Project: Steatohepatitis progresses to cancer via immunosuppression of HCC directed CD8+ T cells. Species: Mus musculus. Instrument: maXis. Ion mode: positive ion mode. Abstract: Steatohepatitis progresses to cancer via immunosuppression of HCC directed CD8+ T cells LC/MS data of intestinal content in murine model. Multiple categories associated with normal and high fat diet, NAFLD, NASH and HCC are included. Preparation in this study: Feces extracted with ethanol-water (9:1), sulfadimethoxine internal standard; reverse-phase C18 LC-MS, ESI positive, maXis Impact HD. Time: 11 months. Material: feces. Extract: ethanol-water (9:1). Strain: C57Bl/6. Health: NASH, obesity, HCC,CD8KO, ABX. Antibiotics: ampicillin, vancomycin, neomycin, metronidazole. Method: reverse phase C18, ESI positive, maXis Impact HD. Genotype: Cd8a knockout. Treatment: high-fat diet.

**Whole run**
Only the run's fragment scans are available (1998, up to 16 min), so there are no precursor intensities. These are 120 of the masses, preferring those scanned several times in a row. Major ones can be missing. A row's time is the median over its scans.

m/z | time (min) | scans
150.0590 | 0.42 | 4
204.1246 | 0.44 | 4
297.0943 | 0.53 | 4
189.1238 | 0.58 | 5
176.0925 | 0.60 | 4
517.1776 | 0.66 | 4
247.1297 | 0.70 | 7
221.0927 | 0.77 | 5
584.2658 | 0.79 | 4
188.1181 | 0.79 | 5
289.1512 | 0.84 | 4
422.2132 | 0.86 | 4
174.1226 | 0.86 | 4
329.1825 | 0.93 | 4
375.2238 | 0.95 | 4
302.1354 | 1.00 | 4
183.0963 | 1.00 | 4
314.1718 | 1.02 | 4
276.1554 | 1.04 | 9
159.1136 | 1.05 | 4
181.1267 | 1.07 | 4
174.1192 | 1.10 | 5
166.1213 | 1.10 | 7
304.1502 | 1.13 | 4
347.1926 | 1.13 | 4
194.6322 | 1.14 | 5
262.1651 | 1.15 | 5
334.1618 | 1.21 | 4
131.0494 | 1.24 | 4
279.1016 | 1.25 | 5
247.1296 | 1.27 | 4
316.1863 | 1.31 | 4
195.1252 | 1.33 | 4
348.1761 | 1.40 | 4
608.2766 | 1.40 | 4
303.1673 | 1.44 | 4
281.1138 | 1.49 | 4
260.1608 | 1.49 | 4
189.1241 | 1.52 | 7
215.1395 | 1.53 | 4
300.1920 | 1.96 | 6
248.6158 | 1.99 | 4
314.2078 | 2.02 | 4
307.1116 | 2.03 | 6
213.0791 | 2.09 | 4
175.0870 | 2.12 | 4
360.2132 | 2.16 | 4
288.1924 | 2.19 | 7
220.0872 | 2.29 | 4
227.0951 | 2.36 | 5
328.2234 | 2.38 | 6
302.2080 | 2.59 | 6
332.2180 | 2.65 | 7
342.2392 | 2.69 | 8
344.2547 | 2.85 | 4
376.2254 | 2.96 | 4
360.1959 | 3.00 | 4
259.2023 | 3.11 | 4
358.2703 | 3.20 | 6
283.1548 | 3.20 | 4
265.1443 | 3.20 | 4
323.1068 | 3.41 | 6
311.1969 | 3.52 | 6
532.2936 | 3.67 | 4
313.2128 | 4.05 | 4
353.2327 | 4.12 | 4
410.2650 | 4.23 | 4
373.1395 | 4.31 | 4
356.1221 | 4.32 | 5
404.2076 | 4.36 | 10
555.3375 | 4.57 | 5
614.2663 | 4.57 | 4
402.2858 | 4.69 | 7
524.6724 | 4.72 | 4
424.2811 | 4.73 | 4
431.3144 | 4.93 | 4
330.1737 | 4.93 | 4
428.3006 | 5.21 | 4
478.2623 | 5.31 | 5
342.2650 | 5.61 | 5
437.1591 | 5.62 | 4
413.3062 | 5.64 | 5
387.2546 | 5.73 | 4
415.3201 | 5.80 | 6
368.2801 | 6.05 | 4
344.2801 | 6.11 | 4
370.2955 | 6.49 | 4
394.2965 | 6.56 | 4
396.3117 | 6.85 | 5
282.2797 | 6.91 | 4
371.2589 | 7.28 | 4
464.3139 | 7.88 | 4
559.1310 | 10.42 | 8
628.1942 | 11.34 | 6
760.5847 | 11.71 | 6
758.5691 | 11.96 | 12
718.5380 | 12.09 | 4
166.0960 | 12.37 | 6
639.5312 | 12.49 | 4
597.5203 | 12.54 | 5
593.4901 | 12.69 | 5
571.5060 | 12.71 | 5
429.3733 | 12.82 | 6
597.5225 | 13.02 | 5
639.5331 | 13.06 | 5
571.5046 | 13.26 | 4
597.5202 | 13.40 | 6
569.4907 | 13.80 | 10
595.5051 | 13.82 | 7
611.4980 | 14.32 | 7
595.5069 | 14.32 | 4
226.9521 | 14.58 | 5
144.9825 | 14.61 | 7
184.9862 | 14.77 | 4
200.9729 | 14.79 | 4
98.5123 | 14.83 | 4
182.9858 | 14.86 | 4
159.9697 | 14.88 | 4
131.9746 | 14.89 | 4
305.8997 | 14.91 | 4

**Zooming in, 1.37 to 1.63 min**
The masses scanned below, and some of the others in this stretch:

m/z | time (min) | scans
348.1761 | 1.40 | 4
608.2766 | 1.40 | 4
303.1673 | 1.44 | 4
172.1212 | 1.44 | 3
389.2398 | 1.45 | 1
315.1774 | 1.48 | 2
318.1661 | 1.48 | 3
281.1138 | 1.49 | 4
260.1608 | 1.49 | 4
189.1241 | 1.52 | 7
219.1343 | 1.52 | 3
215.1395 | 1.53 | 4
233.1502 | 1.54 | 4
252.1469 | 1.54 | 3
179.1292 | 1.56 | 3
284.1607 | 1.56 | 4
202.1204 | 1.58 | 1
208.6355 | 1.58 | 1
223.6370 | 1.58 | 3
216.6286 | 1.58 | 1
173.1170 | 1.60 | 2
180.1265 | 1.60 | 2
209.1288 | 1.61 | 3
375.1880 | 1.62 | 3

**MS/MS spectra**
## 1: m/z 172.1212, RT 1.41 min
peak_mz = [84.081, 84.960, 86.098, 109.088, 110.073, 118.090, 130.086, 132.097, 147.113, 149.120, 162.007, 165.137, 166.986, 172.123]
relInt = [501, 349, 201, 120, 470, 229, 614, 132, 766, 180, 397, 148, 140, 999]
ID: Precursor loses 3 H2O to 118.090.

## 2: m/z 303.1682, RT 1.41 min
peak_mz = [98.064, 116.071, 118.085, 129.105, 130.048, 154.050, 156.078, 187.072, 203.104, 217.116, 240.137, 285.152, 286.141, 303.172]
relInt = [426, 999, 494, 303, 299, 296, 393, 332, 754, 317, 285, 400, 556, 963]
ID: Precursor loses NH3 to 286.141. Small ions: 118.085 C5H12NO2+, 116.071 C5H10NO2+. Candidate ion formulas, none certain: C10H28N2O6P+ 0.33.

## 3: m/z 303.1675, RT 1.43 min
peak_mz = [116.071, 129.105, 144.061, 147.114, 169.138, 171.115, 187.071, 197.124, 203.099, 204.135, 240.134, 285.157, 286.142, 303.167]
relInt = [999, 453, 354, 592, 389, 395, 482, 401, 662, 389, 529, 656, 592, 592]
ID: Precursor loses NH3 to 286.142, H2O to 285.157. Small ions: 116.071 C5H10NO2+.

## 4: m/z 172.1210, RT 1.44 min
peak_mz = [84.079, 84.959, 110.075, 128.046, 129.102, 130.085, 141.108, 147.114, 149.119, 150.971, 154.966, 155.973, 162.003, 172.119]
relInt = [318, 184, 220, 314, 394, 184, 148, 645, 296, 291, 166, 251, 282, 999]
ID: Not annotated.

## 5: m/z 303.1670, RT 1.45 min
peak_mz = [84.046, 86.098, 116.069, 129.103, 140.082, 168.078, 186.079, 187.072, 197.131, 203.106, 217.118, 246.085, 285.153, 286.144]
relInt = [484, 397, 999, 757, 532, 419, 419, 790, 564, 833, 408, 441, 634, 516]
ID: Small ions: 116.069 C5H10NO2+, 86.098 C5H12N+. Candidate ion formulas, none certain: C10H28N2O6P+ 0.33; C15H24N2NaO3+ 0.11.

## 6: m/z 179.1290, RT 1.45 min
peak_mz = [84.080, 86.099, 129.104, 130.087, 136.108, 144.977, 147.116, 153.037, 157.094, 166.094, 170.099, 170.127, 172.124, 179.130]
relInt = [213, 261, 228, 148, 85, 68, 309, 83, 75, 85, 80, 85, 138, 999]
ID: Best ion formula, uncertain: C9H15N4+. This spectrum alone may not be enough to confirm it.

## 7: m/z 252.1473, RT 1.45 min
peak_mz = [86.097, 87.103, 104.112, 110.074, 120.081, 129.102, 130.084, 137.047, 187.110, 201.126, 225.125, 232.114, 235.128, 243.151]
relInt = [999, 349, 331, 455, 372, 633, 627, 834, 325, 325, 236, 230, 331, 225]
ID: Small ions: 86.097 C5H12N+.

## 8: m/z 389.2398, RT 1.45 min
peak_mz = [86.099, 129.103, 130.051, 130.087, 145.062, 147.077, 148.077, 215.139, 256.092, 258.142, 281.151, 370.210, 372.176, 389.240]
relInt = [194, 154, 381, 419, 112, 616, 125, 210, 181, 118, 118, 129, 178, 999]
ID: Best ion formula, uncertain: C17H33N4O6+. This spectrum alone may not be enough to confirm it. Estimated probability 0.61.
Chance of each structure for C17H32N4O6 [M+H]+:
- Glu-Lys-Leu, CC(C)CC(NC(=O)C(CCCCN)NC(=O)C(N)CCC(=O)O)C(=O)O, p=8%
- Glu-Lys-Ile, CCC(C)C(NC(=O)C(CCCCN)NC(=O)C(N)CCC(=O)O)C(=O)O, p=3%
- not listed, p=89%
Assigned peaks:
- 129.103 C6H13N2O+
- 130.051 C5H8NO3+
- 130.087 C6H12NO2+
- 145.062 C5H9N2O3+
- 147.077 C5H11N2O3+
- 215.139 C10H19N2O3+ (C7H14N2O3 lost)
- 281.151 C14H21N2O4+
- 389.240 precursor

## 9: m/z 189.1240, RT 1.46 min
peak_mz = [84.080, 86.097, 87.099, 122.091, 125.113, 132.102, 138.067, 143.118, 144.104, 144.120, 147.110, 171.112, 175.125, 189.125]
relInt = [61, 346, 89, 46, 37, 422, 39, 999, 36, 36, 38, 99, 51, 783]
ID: [M+H]+ of C8H16N2O3; probably Gly-Leu, CC(C)CC(NC(=O)CN)C(=O)O or a near isomer. Estimated probability 0.79. Likely class: Carboxylic acids and derivatives.
Assigned peaks:
- 84.080 C5H10N+ (C3H7NO3 lost)
- 86.097 C5H12N+ (C3H5NO3 lost)
- 132.102 C6H14NO2+ (C2H3NO lost)
- 143.118 C7H15N2O+ (CH2O2 lost)
- 171.112 C8H15N2O2+ (H2O lost)
- 189.125 precursor

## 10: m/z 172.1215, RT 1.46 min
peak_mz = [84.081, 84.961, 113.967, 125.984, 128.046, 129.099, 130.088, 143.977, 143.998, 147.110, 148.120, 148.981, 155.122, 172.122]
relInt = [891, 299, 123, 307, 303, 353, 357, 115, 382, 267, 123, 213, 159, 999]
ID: Small ions: 130.088 C6H12NO2+.

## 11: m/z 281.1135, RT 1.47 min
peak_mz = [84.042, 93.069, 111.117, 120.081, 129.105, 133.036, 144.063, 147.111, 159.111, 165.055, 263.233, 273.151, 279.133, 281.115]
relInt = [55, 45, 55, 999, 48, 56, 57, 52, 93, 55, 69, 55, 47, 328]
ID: Best ion formula, uncertain: C13H17N2O5+. Estimated probability 0.58. Likely class: Carboxylic acids and derivatives.
Chance of each structure for C13H16N2O5 [M+H]+:
- H-phe-asp-oh, NC(Cc1ccccc1)C(=O)NC(CC(=O)O)C(=O)O, p=38%
- Asp-Phe, NC(CC(=O)O)C(=O)NC(Cc1ccccc1)C(=O)O, p=8%
- not listed, p=54%
Assigned peaks:
- 93.069 C7H9+ (C6H8N2O5 lost)
- 120.081 C8H10N+ (C5H7NO5 lost)
- 165.055 C9H9O3+ (C4H8N2O2 lost)
- 281.115 precursor

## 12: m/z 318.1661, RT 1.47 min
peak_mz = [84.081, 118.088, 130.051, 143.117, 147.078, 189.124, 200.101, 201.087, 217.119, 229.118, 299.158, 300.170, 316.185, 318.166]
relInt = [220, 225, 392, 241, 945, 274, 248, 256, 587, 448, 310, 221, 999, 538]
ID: Likely formula C13H23N3O6 ([M+H]+, ion C13H24N3O6+). A better scan would help confirm this. Estimated probability 0.88.
Assigned peaks:
- 84.081 C5H10N+
- 118.088 C5H12NO2+
- 130.051 C5H8NO3+ (C8H16N2O3 lost)
- 143.117 C7H15N2O+ (C6H9NO5 lost)
- 147.078 C5H11N2O3+ (C8H13NO3 lost)
- 189.124 C8H17N2O3+ (C5H7NO3 lost)
- 200.101 C8H14N3O3+ (C5H10O3 lost)
- 201.087 C8H13N2O4+ (C5H11NO2 lost)
- 217.119 C9H17N2O4+ (C4H7NO2 lost)
- 229.118 C10H17N2O4+ (C3H7NO2 lost)
- 318.166 precursor

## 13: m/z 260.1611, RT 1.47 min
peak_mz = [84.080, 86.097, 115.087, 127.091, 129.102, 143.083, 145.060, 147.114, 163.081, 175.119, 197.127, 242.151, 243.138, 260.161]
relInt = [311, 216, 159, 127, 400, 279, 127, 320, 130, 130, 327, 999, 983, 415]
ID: Likely formula C11H21N3O4 ([M+H]+, ion C11H22N3O4+). Estimated probability 0.81. Likely class: Carboxylic acids and derivatives.
Chance of each structure for C11H21N3O4 [M+H]+:
- Hydroxyprolyl-Lysine, NCCCCC(NC(=O)C1CC(O)CN1)C(=O)O, p=15%
- 2-[[(2S)-2,5-diamino-5-oxopentanoyl]amino]hexanoic acid, CCCCC(NC(=O)C(N)CCC(N)=O)C(=O)O, p=4%
- not listed, p=81%
Assigned peaks:
- 84.080 C5H10N+ (C6H12N2O4 lost)
- 86.097 C5H12N+ (C6H10N2O4 lost)
- 115.087 C5H11N2O+ (C6H11NO3 lost)
- 129.102 C6H13N2O+ (C5H9NO3 lost)
- 145.060 C5H9N2O3+ (C6H13NO lost)
- 147.114 C6H15N2O2+ (C5H7NO2 lost)
- 197.127 C10H17N2O2+ (CH5NO2 lost)
- 242.151 C11H20N3O3+ (H2O lost)
- 260.161 precursor

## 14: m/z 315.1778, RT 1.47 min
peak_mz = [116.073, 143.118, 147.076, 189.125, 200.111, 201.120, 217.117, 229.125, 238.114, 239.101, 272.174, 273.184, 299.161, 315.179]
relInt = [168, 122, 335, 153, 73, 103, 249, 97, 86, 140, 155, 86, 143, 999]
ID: Precursor loses HNCO to 272.174.

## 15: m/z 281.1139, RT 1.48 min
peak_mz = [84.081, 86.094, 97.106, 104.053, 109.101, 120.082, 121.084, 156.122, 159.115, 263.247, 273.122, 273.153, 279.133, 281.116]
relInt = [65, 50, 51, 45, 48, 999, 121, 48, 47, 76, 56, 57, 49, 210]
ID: Best ion formula, uncertain: C13H17N2O5+. Estimated probability 0.65. Likely class: Carboxylic acids and derivatives.
Chance of each structure for C13H16N2O5 [M+H]+:
- H-phe-asp-oh, NC(Cc1ccccc1)C(=O)NC(CC(=O)O)C(=O)O, p=44%
- Asp-Phe, NC(CC(=O)O)C(=O)NC(Cc1ccccc1)C(=O)O, p=4%
- not listed, p=52%
Assigned peaks:
- 84.081 C5H10N+ (C8H7NO5 lost)
- 109.101 C8H13+ (C5H4N2O5 lost)
- 120.082 C8H10N+ (C5H7NO5 lost)
- 281.116 precursor

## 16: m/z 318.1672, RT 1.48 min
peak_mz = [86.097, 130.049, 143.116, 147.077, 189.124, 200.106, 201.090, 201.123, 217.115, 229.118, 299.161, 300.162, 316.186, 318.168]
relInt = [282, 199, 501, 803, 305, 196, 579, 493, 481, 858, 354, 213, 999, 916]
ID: Likely formula C13H23N3O6 ([M+H]+, ion C13H24N3O6+). A better scan would help confirm this. Estimated probability 0.91.
Assigned peaks:
- 86.097 C5H12N+
- 130.049 C5H8NO3+ (C8H16N2O3 lost)
- 143.116 C7H15N2O+ (C6H9NO5 lost)
- 147.077 C5H11N2O3+ (C8H13NO3 lost)
- 189.124 C8H17N2O3+ (C5H7NO3 lost)
- 201.123 C9H17N2O3+ (C4H7NO3 lost)
- 229.118 C10H17N2O4+ (C3H7NO2 lost)
- 318.168 precursor

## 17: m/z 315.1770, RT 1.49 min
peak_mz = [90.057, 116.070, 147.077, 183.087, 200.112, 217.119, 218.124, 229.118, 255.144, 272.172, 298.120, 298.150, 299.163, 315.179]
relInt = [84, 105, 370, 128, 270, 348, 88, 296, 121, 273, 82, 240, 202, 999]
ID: Precursor loses NH3 to 298.150, HNCO to 272.172. Small ions: 116.070 C5H10NO2+, 90.057 C3H8NO2+.

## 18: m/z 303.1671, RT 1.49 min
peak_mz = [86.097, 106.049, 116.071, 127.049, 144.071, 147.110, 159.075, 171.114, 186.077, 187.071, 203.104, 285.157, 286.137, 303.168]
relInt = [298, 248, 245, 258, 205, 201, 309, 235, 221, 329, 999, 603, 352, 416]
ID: Precursor loses H2O to 285.157. Candidate ion formulas, none certain: C12H23N4O5+ 0.69. If right, neutral C12H22N4O5, [M+H]+. Assuming C12H23N4O5+: fragment formulas: 286.137 C12H20N3O5+, 285.157 C12H21N4O4+, 203.104 C8H15N2O4+, 187.071 C7H11N2O4+, 186.077 C8H12NO4+, 171.114 C8H15N2O2+, 159.075 C6H11N2O3+, 127.049 C5H7N2O2+, 116.071 C5H10NO2+, 106.049 C3H8NO3+, 86.097 C5H12N+.

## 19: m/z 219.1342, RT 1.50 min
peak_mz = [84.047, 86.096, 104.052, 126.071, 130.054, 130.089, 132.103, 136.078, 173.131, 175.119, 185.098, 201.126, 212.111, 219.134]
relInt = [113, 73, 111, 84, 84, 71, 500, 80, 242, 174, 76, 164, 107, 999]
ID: Likely formula C9H18N2O4 ([M+H]+, ion C9H19N2O4+).

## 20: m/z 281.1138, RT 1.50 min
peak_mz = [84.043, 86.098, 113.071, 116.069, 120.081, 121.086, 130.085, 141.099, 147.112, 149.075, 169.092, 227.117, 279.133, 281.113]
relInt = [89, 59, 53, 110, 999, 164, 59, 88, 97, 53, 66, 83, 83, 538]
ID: Best ion formula, uncertain: C13H17N2O5+. Estimated probability 0.58.
Chance of each structure for C13H16N2O5 [M+H]+:
- H-phe-asp-oh, NC(Cc1ccccc1)C(=O)NC(CC(=O)O)C(=O)O, p=38%
- not listed, p=62%
Assigned peaks:
- 84.043 C4H6NO+ (C9H11NO4 lost)
- 86.098 C5H12N+ (C8H5NO5 lost)
- 113.071 C5H9N2O+ (C8H8O4 lost)
- 116.069 C5H10NO2+ (C8H7NO3 lost)
- 120.081 C8H10N+ (C5H7NO5 lost)
- 130.085 C6H12NO2+ (C7H5NO3 lost)
- 281.113 precursor

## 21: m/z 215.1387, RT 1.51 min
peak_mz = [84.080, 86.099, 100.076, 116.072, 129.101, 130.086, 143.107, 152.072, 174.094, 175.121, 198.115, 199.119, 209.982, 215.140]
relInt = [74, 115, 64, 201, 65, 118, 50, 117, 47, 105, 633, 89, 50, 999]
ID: Best ion formula, uncertain: C10H19N2O3+. A better scan would help confirm this.

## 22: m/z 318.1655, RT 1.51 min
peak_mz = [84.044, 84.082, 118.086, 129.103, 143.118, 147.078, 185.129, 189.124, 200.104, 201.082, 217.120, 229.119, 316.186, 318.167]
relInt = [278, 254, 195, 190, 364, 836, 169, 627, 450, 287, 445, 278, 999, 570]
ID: Likely formula C13H23N3O6 ([M+H]+, ion C13H24N3O6+). A better scan would help confirm this. Estimated probability 0.90.
Assigned peaks:
- 84.044 C4H6NO+
- 84.082 C5H10N+
- 118.086 C5H12NO2+
- 129.103 C6H13N2O+ (C7H11NO5 lost)
- 143.118 C7H15N2O+ (C6H9NO5 lost)
- 147.078 C5H11N2O3+ (C8H13NO3 lost)
- 185.129 C9H17N2O2+ (C4H7NO4 lost)
- 189.124 C8H17N2O3+ (C5H7NO3 lost)
- 229.119 C10H17N2O4+ (C3H7NO2 lost)
- 318.167 precursor

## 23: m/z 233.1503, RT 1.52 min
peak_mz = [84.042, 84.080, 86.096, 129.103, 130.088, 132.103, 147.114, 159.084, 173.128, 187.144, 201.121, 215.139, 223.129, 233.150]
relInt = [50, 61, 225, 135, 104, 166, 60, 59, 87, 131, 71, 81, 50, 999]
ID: Likely formula C10H20N2O4 ([M+H]+, ion C10H21N2O4+). Estimated probability 0.83. Likely class: Carboxylic acids and derivatives.
Assigned peaks:
- 84.080 C5H10N+ (C5H11NO4 lost)
- 86.096 C5H12N+ (C5H9NO4 lost)
- 129.103 C6H13N2O+ (C4H8O3 lost)
- 132.103 C6H14NO2+ (C4H7NO2 lost)
- 147.114 C6H15N2O2+ (C4H6O2 lost)
- 173.128 C8H17N2O2+ (C2H4O2 lost)
- 187.144 C9H19N2O2+ (CH2O2 lost)
- 201.121 C9H17N2O3+ (CH4O lost)
- 215.139 C10H19N2O3+ (H2O lost)
- 233.150 precursor

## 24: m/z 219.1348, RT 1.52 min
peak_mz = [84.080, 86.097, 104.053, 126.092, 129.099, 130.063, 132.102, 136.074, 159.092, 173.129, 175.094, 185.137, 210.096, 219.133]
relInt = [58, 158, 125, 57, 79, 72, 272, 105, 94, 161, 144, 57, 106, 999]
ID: Tentatively Serylleucine, CC(C)CC(NC(=O)C(N)CO)C(=O)O or a related isomer (C9H18N2O4, [M+H]+).

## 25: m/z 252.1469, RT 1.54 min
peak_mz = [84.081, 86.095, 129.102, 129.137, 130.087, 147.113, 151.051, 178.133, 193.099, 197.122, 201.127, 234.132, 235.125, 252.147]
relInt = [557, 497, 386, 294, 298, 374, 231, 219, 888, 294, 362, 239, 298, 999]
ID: Small ions: 129.137 C7H17N2+, 86.095 C5H12N+, 84.081 C5H10N+. Candidate ion formulas, none certain: C16H18N3+ 0.12.

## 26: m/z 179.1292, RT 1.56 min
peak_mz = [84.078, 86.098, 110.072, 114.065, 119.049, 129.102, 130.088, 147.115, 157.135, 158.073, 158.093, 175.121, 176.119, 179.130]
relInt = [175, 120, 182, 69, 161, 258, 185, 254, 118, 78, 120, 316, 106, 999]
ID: Small ions: 86.098 C5H12N+.

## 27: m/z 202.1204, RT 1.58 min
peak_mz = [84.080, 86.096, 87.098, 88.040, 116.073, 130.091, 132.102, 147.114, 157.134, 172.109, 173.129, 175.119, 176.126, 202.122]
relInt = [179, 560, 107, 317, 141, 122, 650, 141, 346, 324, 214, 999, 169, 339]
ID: Precursor loses CH2O to 172.109. Small ions: 88.040 C3H6NO2+, 86.096 C5H12N+, 84.080 C5H10N+.

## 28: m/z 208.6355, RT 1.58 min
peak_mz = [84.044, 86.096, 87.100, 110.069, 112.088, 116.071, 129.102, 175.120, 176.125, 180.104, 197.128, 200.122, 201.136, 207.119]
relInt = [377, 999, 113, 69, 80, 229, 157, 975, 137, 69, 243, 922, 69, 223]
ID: Unassigned.

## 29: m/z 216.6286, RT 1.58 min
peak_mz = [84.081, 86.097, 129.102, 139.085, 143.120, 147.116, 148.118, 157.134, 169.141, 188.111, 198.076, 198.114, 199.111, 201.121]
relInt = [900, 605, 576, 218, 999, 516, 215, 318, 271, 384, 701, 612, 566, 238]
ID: No confident match or formula.

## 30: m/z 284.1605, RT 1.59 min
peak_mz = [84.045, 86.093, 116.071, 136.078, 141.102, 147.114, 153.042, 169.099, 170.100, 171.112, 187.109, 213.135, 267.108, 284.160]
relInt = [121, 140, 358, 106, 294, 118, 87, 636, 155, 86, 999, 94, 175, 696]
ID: Likely formula C13H21N3O4 ([M+H]+, ion C13H22N3O4+). Estimated probability 0.86.
Chance of each structure for C13H21N3O4 [M+H]+:
- Pro-Ala-Pro, CC(NC(=O)C1CCCN1)C(=O)N1CCCC1C(=O)O, p=20%
- not listed, p=80%
Assigned peaks:
- 84.045 C4H6NO+
- 116.071 C5H10NO2+ (C8H12N2O2 lost)
- 141.102 C7H13N2O+ (C6H9NO3 lost)
- 147.114 C6H15N2O2+ (C7H7NO2 lost)
- 169.099 C8H13N2O2+ (C5H9NO2 lost)
- 171.112 C8H15N2O2+ (C5H7NO2 lost)
- 187.109 C8H15N2O3+ (C5H7NO lost)
- 284.160 precursor

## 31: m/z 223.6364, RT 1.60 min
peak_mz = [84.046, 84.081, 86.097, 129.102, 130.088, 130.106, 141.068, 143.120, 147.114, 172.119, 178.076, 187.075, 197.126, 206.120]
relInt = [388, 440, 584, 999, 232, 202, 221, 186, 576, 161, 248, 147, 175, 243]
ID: Unknown.

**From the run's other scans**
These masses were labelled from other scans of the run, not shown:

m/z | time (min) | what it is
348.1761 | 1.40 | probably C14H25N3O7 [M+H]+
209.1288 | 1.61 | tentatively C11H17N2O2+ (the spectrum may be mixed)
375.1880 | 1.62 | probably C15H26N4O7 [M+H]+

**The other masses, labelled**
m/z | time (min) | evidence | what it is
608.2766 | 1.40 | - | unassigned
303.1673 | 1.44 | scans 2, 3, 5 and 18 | unassigned
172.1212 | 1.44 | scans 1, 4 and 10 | unassigned
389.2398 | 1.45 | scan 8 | tentatively C17H33N4O6+
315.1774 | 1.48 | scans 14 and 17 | unassigned
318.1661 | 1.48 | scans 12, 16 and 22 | probably C13H23N3O6 [M+H]+
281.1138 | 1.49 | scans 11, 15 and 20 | tentatively C13H17N2O5+
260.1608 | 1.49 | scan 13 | probably C11H21N3O4 [M+H]+
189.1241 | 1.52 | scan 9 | likely Gly-Leu or an isomer, C8H16N2O3 [M+H]+
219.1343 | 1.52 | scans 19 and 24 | tentatively Serylleucine or an isomer, C9H18N2O4 [M+H]+
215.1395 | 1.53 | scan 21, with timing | probably [M+H-H2O]+ of the molecule that gives 233.1502 (C10H20N2O4)
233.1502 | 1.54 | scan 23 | probably C10H20N2O4 [M+H]+
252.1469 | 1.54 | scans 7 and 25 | unassigned
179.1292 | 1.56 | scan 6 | tentatively C9H15N4+
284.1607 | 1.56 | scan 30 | probably C13H21N3O4 [M+H]+
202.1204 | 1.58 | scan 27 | unassigned
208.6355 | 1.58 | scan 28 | unassigned
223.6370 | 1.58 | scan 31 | unassigned
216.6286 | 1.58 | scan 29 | unassigned
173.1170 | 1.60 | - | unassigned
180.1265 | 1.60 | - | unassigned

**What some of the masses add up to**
- At 1.54 min, 2 masses probably come from one molecule, C10H20N2O4: 233.1502 [M+H]+ and 215.1395 [M+H-H2O]+.